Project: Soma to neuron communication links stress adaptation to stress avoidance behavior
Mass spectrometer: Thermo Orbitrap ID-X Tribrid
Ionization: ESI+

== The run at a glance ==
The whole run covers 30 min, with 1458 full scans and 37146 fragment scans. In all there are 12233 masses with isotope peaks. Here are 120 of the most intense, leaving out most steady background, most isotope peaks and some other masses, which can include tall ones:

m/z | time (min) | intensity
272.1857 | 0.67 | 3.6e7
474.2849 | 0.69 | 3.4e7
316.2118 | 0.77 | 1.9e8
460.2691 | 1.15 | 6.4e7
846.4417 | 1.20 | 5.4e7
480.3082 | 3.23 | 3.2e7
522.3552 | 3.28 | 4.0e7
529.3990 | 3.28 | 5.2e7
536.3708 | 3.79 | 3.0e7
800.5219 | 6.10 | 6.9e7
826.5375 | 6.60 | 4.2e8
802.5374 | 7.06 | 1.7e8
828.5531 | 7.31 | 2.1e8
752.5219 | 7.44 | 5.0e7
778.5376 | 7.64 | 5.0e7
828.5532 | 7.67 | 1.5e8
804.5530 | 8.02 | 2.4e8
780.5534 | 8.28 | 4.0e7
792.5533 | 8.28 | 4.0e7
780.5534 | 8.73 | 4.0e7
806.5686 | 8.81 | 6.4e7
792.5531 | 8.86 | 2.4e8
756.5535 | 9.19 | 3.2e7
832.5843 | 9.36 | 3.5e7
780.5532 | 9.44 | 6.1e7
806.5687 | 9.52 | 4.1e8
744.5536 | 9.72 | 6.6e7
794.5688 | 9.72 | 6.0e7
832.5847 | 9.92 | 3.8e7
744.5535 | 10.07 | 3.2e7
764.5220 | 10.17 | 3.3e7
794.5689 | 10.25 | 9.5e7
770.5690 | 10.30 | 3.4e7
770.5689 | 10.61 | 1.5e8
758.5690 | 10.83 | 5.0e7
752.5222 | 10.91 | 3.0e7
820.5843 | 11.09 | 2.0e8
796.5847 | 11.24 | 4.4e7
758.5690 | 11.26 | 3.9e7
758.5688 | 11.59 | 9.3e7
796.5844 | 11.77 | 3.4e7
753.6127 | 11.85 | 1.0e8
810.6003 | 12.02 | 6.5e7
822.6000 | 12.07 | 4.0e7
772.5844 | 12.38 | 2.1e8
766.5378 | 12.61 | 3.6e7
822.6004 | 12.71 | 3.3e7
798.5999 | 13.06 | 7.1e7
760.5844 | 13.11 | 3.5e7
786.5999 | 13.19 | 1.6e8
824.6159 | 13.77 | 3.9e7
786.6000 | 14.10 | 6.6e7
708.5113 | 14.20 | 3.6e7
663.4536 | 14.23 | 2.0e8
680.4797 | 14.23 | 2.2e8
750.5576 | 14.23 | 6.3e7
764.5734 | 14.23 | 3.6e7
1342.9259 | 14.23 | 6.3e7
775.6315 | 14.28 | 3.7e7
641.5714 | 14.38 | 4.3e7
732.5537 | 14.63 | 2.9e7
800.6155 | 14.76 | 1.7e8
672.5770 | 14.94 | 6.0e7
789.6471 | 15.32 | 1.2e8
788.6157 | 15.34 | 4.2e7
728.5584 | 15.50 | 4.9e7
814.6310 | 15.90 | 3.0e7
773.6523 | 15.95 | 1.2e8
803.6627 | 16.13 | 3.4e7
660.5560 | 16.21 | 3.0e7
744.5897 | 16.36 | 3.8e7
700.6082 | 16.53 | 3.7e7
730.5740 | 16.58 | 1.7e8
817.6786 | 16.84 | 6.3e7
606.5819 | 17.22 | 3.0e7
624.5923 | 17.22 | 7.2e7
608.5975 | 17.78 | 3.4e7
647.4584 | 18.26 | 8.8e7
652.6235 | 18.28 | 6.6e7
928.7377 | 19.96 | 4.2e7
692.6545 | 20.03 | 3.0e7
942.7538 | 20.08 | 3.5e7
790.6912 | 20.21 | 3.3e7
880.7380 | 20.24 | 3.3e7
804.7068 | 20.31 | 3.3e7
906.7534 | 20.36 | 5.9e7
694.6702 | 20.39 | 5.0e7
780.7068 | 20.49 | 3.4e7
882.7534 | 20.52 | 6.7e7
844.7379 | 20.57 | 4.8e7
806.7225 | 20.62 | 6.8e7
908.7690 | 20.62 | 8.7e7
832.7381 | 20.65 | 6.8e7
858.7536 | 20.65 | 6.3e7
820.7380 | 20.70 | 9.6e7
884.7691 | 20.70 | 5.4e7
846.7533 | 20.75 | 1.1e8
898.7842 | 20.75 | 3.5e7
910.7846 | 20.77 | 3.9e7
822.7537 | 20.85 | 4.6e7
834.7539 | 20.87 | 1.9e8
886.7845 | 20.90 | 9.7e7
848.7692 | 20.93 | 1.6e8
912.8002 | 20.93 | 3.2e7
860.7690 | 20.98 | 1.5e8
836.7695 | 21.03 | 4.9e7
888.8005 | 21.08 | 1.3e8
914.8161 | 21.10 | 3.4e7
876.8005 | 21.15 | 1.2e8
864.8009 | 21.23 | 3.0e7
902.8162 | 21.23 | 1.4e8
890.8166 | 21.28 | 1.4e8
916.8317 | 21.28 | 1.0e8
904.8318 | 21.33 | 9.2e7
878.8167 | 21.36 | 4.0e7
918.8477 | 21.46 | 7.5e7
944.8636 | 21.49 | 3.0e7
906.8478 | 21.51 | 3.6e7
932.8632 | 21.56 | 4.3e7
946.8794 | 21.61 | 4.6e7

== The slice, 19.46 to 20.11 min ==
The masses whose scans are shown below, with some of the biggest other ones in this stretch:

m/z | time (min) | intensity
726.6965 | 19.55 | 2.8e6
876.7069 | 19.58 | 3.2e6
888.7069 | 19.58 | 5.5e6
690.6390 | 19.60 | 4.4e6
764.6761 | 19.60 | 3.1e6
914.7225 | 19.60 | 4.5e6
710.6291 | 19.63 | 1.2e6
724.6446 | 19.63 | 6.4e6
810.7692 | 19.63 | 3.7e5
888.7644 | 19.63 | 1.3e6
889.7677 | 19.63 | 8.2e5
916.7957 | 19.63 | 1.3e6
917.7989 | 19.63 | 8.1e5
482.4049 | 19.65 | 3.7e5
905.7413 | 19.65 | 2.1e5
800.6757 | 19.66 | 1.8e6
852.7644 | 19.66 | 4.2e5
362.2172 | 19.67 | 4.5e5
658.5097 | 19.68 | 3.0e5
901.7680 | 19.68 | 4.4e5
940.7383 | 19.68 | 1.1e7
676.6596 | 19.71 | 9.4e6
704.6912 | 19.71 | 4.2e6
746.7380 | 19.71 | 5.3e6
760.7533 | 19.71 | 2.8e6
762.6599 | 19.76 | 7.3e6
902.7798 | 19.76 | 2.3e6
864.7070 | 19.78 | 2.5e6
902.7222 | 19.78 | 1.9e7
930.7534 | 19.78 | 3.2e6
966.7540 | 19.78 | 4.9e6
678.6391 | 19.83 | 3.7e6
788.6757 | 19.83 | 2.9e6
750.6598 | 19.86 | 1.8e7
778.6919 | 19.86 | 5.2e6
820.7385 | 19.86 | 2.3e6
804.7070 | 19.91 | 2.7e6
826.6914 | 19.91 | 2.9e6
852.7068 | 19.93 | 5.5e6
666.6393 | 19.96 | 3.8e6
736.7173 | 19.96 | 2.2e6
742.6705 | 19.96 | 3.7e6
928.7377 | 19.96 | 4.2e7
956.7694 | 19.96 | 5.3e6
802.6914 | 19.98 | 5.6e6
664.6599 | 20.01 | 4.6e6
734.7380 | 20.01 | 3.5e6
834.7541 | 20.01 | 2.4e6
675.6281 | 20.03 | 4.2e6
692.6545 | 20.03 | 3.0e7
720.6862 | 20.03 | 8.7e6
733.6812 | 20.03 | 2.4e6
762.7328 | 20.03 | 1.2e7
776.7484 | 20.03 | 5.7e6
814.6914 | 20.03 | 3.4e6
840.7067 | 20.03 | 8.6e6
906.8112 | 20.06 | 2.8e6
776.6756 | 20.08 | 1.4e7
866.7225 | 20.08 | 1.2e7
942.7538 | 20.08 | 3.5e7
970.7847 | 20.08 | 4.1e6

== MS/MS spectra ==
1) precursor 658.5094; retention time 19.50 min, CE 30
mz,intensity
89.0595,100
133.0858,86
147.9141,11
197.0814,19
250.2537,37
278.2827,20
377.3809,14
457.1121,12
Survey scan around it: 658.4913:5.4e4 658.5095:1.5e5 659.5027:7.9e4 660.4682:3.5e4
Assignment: C33H72NO11+; most likely C33H68O11 as [M+NH4]+. No structure assigned. This scan alone may not settle the call.
Assigned peaks:
- 89.0595 = C4H9O2+
- 133.0858 = C6H13O3+
- 197.0814 = C10H13O4+
Candidates for C33H68O11 [M+NH4]+, with the chance of each:
- 0.18 C13-Alcohol-10-ethoxylate, CCCCCCCCCCCCCOCCOCCOCCOCCOCCOCCOCCOCCOCCOCCO
- 0.82 other

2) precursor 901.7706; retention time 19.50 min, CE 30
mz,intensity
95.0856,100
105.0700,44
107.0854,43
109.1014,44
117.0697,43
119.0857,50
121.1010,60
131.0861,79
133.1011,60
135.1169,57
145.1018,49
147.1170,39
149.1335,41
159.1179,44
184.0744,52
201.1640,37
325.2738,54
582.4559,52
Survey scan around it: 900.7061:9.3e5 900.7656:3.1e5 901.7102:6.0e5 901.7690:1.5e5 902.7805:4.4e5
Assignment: By mass alone: 135.1169 C10H15+, 133.1011 C10H13+, 121.1010 C9H13+, 119.0857 C9H11+, 117.0697 C9H9+, 107.0854 C8H11+, 105.0700 C8H9+, 95.0856 C7H11+. Formula: undetermined. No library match. The spectrum may be mixed.

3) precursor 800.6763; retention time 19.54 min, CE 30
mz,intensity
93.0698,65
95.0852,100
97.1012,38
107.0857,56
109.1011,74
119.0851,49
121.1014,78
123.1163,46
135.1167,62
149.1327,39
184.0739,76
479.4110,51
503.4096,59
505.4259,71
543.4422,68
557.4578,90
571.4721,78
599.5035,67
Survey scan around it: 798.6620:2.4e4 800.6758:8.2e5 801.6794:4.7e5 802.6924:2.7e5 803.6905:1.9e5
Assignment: The ion is best explained as C50H90NO6+.
Assigned peaks:
- 93.0698 = C7H9+
- 95.0852 = C7H11+
- 97.1012 = C7H13+
- 107.0857 = C8H11+
- 109.1011 = C8H13+
- 119.0851 = C9H11+
- 121.1014 = C9H13+
- 123.1163 = C9H15+
- 135.1167 = C10H15+
- 149.1327 = C11H17+
- 479.4110 = C33H53NO+•
- 503.4096 = C32H55O4+
- 571.4721 = C37H63O4+
- 599.5035 = C39H67O4+

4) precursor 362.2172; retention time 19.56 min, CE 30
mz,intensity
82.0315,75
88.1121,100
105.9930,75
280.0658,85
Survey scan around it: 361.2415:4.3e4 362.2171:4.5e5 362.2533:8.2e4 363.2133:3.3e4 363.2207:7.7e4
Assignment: Ion formula probably C17H32NO7+. This scan alone may not settle the call.

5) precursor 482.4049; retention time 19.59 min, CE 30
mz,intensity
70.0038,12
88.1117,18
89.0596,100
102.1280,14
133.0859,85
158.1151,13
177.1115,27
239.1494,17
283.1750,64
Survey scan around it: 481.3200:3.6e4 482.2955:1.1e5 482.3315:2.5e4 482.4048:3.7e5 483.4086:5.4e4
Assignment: C25H56NO7+; most likely C25H52O7 as [M+NH4]+. No structure assigned.
Assigned peaks:
- 239.1494 = C10H23O6+
- 283.1750 = C12H27O7+
Candidates for C25H52O7 [M+NH4]+, with the chance of each:
- 0.28 CCCCCCCCCCCCCOCCOCCOCCOCCOCCOCCO
- 0.06 CCCCCCCCCCCC(C)OCCOCCOCCOCCOCCOCCO (in silico)
- 0.66 other

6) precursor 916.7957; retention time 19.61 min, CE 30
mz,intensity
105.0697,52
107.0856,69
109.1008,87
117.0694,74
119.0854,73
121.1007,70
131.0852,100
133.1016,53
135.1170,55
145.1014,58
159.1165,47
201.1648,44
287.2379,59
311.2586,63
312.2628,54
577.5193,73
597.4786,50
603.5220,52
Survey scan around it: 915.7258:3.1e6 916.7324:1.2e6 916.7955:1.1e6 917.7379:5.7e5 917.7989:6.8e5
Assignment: Ion formula probably C57H106NO7+. This scan alone may not settle the call. The spectrum may be mixed.
Assigned peaks:
- 105.0697 = C8H9+
- 107.0856 = C8H11+
- 109.1008 = C8H13+
- 117.0694 = C9H9+
- 119.0854 = C9H11+
- 121.1007 = C9H13+
- 131.0852 = C10H11+
- 133.1016 = C10H13+
- 135.1170 = C10H15+
- 145.1014 = C11H13+
- 159.1165 = C12H15+
- 577.5193 = C37H69O4+
- 603.5220 = C38H69NO4+•

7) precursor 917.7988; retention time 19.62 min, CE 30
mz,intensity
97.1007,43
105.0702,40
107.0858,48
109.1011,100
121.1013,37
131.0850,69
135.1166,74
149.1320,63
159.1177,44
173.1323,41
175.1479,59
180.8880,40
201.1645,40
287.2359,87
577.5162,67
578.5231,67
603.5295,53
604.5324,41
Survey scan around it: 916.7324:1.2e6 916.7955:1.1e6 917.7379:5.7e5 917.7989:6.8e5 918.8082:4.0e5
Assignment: Ion formula probably C57H106NO7+. The selected precursor is its M+1 isotope peak.

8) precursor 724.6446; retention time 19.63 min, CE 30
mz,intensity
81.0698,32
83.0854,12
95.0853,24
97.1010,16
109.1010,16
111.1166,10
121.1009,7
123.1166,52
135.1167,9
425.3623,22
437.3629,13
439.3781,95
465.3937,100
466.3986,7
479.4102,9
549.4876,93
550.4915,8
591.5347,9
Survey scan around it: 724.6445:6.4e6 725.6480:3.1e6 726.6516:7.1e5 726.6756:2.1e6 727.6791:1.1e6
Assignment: Level 3: TG 41:1 | C44H82O6 | [M+NH4]+.
Assigned peaks:
- 81.0698 = C6H9+
- 83.0854 = C6H11+
- 95.0853 = C7H11+
- 97.1010 = C7H13+
- 109.1010 = C8H13+
- 111.1166 = C8H15+
- 121.1009 = C9H13+
- 123.1166 = C9H15+
- 135.1167 = C10H15+
- 425.3623 = C26H49O4+
- 437.3629 = C27H49O4+
- 439.3781 = C27H51O4+
- 465.3937 = C29H53O4+
- 549.4876 = C35H65O4+
- 591.5347 = C38H71O4+

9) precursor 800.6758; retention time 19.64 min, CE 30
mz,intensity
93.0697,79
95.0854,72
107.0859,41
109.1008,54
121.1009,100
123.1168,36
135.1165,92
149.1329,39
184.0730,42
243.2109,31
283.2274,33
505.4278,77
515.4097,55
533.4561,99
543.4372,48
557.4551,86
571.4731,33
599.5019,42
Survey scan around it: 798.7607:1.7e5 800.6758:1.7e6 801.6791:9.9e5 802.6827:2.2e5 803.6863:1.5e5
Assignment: Precursor ion composition C50H90NO6+; no structure assigned.
Assigned peaks:
- 93.0697 = C7H9+
- 95.0854 = C7H11+
- 107.0859 = C8H11+
- 109.1008 = C8H13+
- 121.1009 = C9H13+
- 123.1168 = C9H15+
- 135.1165 = C10H15+
- 149.1329 = C11H17+
- 243.2109 = C18H27+
- 515.4097 = C33H55O4+
- 533.4561 = C34H61O4+
- 557.4551 = C36H61O4+
- 599.5019 = C39H67O4+

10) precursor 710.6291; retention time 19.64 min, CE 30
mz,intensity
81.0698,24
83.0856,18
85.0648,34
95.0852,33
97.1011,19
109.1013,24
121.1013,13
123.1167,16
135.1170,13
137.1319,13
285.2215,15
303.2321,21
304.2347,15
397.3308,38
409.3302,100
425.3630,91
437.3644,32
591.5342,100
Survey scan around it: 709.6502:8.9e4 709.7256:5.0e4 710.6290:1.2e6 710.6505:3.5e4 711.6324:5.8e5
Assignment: Ion formula probably C43H84NO6+.
Assigned peaks:
- 81.0698 = C6H9+
- 83.0856 = C6H11+
- 85.0648 = C5H9O+
- 95.0852 = C7H11+
- 97.1011 = C7H13+
- 109.1013 = C8H13+
- 121.1013 = C9H13+
- 123.1167 = C9H15+
- 135.1170 = C10H15+
- 137.1319 = C10H17+
- 285.2215 = C20H29O+
- 303.2321 = C20H31O2+
- 397.3308 = C24H45O4+
- 409.3302 = C25H45O4+
- 591.5342 = C38H71O4+

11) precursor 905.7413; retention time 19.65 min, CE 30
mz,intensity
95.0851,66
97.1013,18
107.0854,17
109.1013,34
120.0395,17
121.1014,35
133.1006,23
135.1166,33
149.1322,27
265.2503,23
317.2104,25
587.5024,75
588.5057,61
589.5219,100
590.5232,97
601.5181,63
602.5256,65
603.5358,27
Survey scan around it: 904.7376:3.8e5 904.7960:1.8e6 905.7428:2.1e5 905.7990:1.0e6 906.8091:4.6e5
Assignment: Ion formula probably C58H98NO6+. The selected precursor is its M+1 isotope peak. The spectrum may be mixed.

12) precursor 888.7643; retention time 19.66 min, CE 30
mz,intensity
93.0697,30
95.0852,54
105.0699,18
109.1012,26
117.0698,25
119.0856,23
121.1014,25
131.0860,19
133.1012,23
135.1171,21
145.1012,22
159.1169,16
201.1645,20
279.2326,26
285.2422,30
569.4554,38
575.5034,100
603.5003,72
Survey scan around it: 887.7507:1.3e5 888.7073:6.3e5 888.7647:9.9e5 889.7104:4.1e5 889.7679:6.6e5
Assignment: Ion formula probably C55H102NO7+.
Assigned peaks:
- 93.0697 = C7H9+
- 95.0852 = C7H11+
- 105.0699 = C8H9+
- 109.1012 = C8H13+
- 117.0698 = C9H9+
- 119.0856 = C9H11+
- 121.1014 = C9H13+
- 131.0860 = C10H11+
- 133.1012 = C10H13+
- 135.1171 = C10H15+
- 145.1012 = C11H13+
- 159.1169 = C12H15+
- 285.2422 = C17H33O3+
- 575.5034 = C37H67O4+

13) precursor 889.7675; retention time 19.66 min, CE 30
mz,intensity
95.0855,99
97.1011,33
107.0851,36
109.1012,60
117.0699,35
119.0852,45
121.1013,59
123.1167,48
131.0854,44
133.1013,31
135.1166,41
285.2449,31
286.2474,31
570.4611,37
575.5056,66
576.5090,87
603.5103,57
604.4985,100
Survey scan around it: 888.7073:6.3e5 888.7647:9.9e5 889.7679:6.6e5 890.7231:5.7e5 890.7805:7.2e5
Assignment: Ion formula probably C55H102NO7+. The selected precursor is its M+1 isotope peak.

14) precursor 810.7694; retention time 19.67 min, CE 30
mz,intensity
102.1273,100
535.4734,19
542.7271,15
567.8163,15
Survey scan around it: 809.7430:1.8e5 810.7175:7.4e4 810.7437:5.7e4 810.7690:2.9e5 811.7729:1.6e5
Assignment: Ion formula probably C54H100NO3+.
Assigned peaks:
- 102.1273 = C6H16N+

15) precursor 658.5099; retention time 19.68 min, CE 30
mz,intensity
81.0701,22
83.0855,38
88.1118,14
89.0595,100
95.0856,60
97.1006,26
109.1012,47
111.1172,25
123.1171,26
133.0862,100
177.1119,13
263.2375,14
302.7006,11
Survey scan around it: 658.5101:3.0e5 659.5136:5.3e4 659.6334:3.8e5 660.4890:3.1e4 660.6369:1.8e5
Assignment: C33H72NO11+; most likely C33H68O11 as [M+NH4]+. No structure assigned.
Assigned peaks:
- 81.0701 = C6H9+
- 83.0855 = C6H11+
- 89.0595 = C4H9O2+
- 95.0856 = C7H11+
- 97.1006 = C7H13+
- 109.1012 = C8H13+
- 111.1172 = C8H15+
- 123.1171 = C9H15+
- 133.0862 = C6H13O3+
- 177.1119 = C8H17O4+
Candidates for C33H68O11 [M+NH4]+, with the chance of each:
- 0.15 C13-Alcohol-10-ethoxylate, CCCCCCCCCCCCCOCCOCCOCCOCCOCCOCCOCCOCCOCCOCCO
- 0.85 other

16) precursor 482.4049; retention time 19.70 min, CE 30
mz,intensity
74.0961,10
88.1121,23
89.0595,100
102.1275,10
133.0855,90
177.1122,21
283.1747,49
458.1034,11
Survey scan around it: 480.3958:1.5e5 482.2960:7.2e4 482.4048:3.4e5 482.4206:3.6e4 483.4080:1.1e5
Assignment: Ion formula C25H56NO7+; adduct and structure open.
Assigned peaks:
- 283.1747 = C12H27O7+

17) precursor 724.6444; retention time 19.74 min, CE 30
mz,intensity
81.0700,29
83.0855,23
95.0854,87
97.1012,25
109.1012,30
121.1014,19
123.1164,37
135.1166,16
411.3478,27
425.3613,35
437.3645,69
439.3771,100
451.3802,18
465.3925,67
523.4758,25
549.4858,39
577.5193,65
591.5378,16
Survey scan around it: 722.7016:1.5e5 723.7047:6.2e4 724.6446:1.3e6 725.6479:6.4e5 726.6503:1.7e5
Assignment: Level 3: TG 41:1 | C44H82O6 | [M+NH4]+.
Assigned peaks:
- 81.0700 = C6H9+
- 83.0855 = C6H11+
- 95.0854 = C7H11+
- 97.1012 = C7H13+
- 109.1012 = C8H13+
- 121.1014 = C9H13+
- 123.1164 = C9H15+
- 135.1166 = C10H15+
- 425.3613 = C26H49O4+
- 439.3771 = C27H51O4+
- 465.3925 = C29H53O4+
- 549.4858 = C35H65O4+
- 577.5193 = C37H69O4+
- 591.5378 = C41H69NO+•

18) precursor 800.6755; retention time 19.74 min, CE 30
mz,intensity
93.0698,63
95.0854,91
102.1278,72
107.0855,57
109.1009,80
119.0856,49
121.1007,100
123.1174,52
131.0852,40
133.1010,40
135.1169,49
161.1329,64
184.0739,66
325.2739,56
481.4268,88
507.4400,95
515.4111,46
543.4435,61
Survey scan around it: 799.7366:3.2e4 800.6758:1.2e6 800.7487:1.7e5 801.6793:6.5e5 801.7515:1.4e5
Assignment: Precursor ion composition C50H90NO6+; no structure assigned.
Assigned peaks:
- 93.0698 = C7H9+
- 95.0854 = C7H11+
- 102.1278 = C6H16N+
- 107.0855 = C8H11+
- 109.1009 = C8H13+
- 119.0856 = C9H11+
- 121.1007 = C9H13+
- 123.1174 = C9H15+
- 131.0852 = C10H11+
- 133.1010 = C10H13+
- 135.1169 = C10H15+
- 161.1329 = C12H17+
- 325.2739 = C20H37O3+
- 481.4268 = C33H55NO+•
- 507.4400 = C32H59O4+

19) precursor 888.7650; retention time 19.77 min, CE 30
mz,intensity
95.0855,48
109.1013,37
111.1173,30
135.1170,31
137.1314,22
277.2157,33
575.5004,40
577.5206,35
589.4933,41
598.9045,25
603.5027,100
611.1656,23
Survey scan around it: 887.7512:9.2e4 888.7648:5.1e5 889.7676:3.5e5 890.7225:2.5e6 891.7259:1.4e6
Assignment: Ion formula probably C55H102NO7+. The call may need more than this one scan.

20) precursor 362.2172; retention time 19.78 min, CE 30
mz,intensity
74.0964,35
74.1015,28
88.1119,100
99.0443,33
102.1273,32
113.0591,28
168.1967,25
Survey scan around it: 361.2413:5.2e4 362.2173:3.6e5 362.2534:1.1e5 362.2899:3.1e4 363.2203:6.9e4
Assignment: Ion formula probably C17H32NO7+.
Assigned peaks:
- 74.0964 = C4H12N+
- 88.1119 = C5H14N+
- 99.0443 = C5H7O2+
- 102.1273 = C6H16N+
- 113.0591 = C6H9O2+

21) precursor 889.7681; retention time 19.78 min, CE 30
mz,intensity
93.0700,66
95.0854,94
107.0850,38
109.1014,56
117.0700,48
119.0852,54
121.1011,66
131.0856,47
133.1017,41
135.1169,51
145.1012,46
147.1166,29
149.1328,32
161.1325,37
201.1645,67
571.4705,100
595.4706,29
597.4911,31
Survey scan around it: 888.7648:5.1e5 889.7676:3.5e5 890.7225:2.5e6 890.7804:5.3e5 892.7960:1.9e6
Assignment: By mass alone: 161.1325 C12H17+, 147.1166 C11H15+, 145.1012 C11H13+, 135.1169 C10H15+, 131.0856 C10H11+, 121.1011 C9H13+, 119.0852 C9H11+, 117.0700 C9H9+, 109.1014 C8H13+, 107.0850 C8H11+, 95.0854 C7H11+, 93.0700 C7H9+. Formula: undetermined. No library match.

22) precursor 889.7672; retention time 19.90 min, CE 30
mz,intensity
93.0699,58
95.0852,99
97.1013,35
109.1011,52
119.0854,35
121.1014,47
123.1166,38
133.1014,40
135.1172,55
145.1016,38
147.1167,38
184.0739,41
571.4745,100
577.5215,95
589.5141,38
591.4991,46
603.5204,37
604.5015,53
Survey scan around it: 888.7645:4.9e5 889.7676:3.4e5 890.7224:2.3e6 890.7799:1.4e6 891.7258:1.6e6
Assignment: By mass alone: 147.1167 C11H15+, 123.1166 C9H15+, 121.1014 C9H13+, 119.0854 C9H11+, 109.1011 C8H13+, 97.1013 C7H13+, 95.0852 C7H11+, 93.0699 C7H9+. Formula: undetermined. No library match.

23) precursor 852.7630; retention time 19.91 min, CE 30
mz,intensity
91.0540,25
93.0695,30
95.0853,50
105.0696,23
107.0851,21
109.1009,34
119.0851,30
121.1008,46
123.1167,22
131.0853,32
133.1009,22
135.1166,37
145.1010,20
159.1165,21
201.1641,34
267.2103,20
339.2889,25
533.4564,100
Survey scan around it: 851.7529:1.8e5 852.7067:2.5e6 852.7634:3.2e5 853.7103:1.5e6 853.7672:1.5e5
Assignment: By mass alone: 159.1165 C12H15+, 145.1010 C11H13+, 135.1166 C10H15+, 133.1009 C10H13+, 131.0853 C10H11+, 123.1167 C9H15+, 121.1008 C9H13+, 119.0851 C9H11+, 109.1009 C8H13+, 107.0851 C8H11+, 105.0696 C8H9+, 95.0853 C7H11+, 93.0695 C7H9+, 91.0540 C7H7+. Formula: undetermined. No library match. The spectrum may be mixed.

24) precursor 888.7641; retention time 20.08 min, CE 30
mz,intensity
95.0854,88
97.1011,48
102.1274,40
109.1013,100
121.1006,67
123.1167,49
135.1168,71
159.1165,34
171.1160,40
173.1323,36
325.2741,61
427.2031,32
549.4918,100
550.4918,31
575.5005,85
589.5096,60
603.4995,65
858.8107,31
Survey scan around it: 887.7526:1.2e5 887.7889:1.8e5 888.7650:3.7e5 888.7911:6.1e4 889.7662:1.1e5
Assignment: Ion formula probably C55H102NO7+. The call may need more than this one scan.
Assigned peaks:
- 95.0854 = C7H11+
- 97.1011 = C7H13+
- 109.1013 = C8H13+
- 121.1006 = C9H13+
- 123.1167 = C9H15+
- 135.1168 = C10H15+
- 159.1165 = C12H15+
- 171.1160 = C13H15+
- 173.1323 = C13H17+
- 575.5005 = C37H67O4+

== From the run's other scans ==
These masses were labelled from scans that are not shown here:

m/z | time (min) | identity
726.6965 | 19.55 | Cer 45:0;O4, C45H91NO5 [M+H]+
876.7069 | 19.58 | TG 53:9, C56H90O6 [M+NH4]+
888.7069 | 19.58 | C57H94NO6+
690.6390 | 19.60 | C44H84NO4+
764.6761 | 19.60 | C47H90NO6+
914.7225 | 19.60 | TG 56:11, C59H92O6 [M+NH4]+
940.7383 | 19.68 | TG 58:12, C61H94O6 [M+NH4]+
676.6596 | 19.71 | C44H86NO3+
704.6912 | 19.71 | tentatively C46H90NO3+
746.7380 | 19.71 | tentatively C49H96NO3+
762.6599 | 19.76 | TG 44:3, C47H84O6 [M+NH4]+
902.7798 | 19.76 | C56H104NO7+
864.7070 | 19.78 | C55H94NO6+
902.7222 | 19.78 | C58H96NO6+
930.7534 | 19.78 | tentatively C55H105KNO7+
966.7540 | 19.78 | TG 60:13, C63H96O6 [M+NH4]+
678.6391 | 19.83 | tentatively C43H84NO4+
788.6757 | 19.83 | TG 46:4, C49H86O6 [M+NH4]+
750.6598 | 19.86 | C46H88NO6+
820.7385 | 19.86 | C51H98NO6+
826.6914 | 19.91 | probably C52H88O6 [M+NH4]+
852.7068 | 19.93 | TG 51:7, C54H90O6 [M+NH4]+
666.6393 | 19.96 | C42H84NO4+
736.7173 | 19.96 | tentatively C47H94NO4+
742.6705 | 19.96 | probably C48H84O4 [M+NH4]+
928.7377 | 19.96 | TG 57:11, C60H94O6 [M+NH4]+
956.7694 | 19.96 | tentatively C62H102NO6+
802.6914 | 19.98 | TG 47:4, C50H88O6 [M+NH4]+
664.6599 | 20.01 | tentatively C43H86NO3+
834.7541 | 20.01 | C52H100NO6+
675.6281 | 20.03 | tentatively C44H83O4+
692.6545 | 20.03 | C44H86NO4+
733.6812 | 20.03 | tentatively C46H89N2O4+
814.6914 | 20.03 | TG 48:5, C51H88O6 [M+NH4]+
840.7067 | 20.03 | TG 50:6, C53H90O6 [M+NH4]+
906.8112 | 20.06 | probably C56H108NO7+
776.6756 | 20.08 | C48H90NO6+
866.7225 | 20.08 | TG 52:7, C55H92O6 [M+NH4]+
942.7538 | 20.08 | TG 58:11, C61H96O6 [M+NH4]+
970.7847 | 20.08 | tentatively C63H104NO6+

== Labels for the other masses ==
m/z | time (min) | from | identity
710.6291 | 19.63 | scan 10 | tentatively C43H84NO6+
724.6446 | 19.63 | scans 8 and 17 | TG 41:1, C44H82O6 [M+NH4]+
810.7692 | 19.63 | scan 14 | tentatively C54H100NO3+
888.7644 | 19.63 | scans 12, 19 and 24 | tentatively C55H102NO7+
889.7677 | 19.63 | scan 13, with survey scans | probably an isotope peak of 888.7644
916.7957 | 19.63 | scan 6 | tentatively C57H106NO7+ (the spectrum may be mixed)
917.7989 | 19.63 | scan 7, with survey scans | probably an isotope peak of 916.7957
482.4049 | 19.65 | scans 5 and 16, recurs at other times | probably C25H52O7 [M+NH4]+ (perhaps background, or a peak's tail)
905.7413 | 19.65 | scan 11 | perhaps an isotope peak of C58H98NO6+
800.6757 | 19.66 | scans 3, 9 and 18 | C50H90NO6+
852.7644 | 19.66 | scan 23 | unlabelled
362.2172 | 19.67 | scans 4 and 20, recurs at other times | tentatively C17H32NO7+ (perhaps background, or a peak's tail)
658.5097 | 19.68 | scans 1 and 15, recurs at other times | probably C33H68O11 [M+NH4]+ (perhaps background, or a peak's tail)
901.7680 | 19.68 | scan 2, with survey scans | probably an isotope peak of 900.7645
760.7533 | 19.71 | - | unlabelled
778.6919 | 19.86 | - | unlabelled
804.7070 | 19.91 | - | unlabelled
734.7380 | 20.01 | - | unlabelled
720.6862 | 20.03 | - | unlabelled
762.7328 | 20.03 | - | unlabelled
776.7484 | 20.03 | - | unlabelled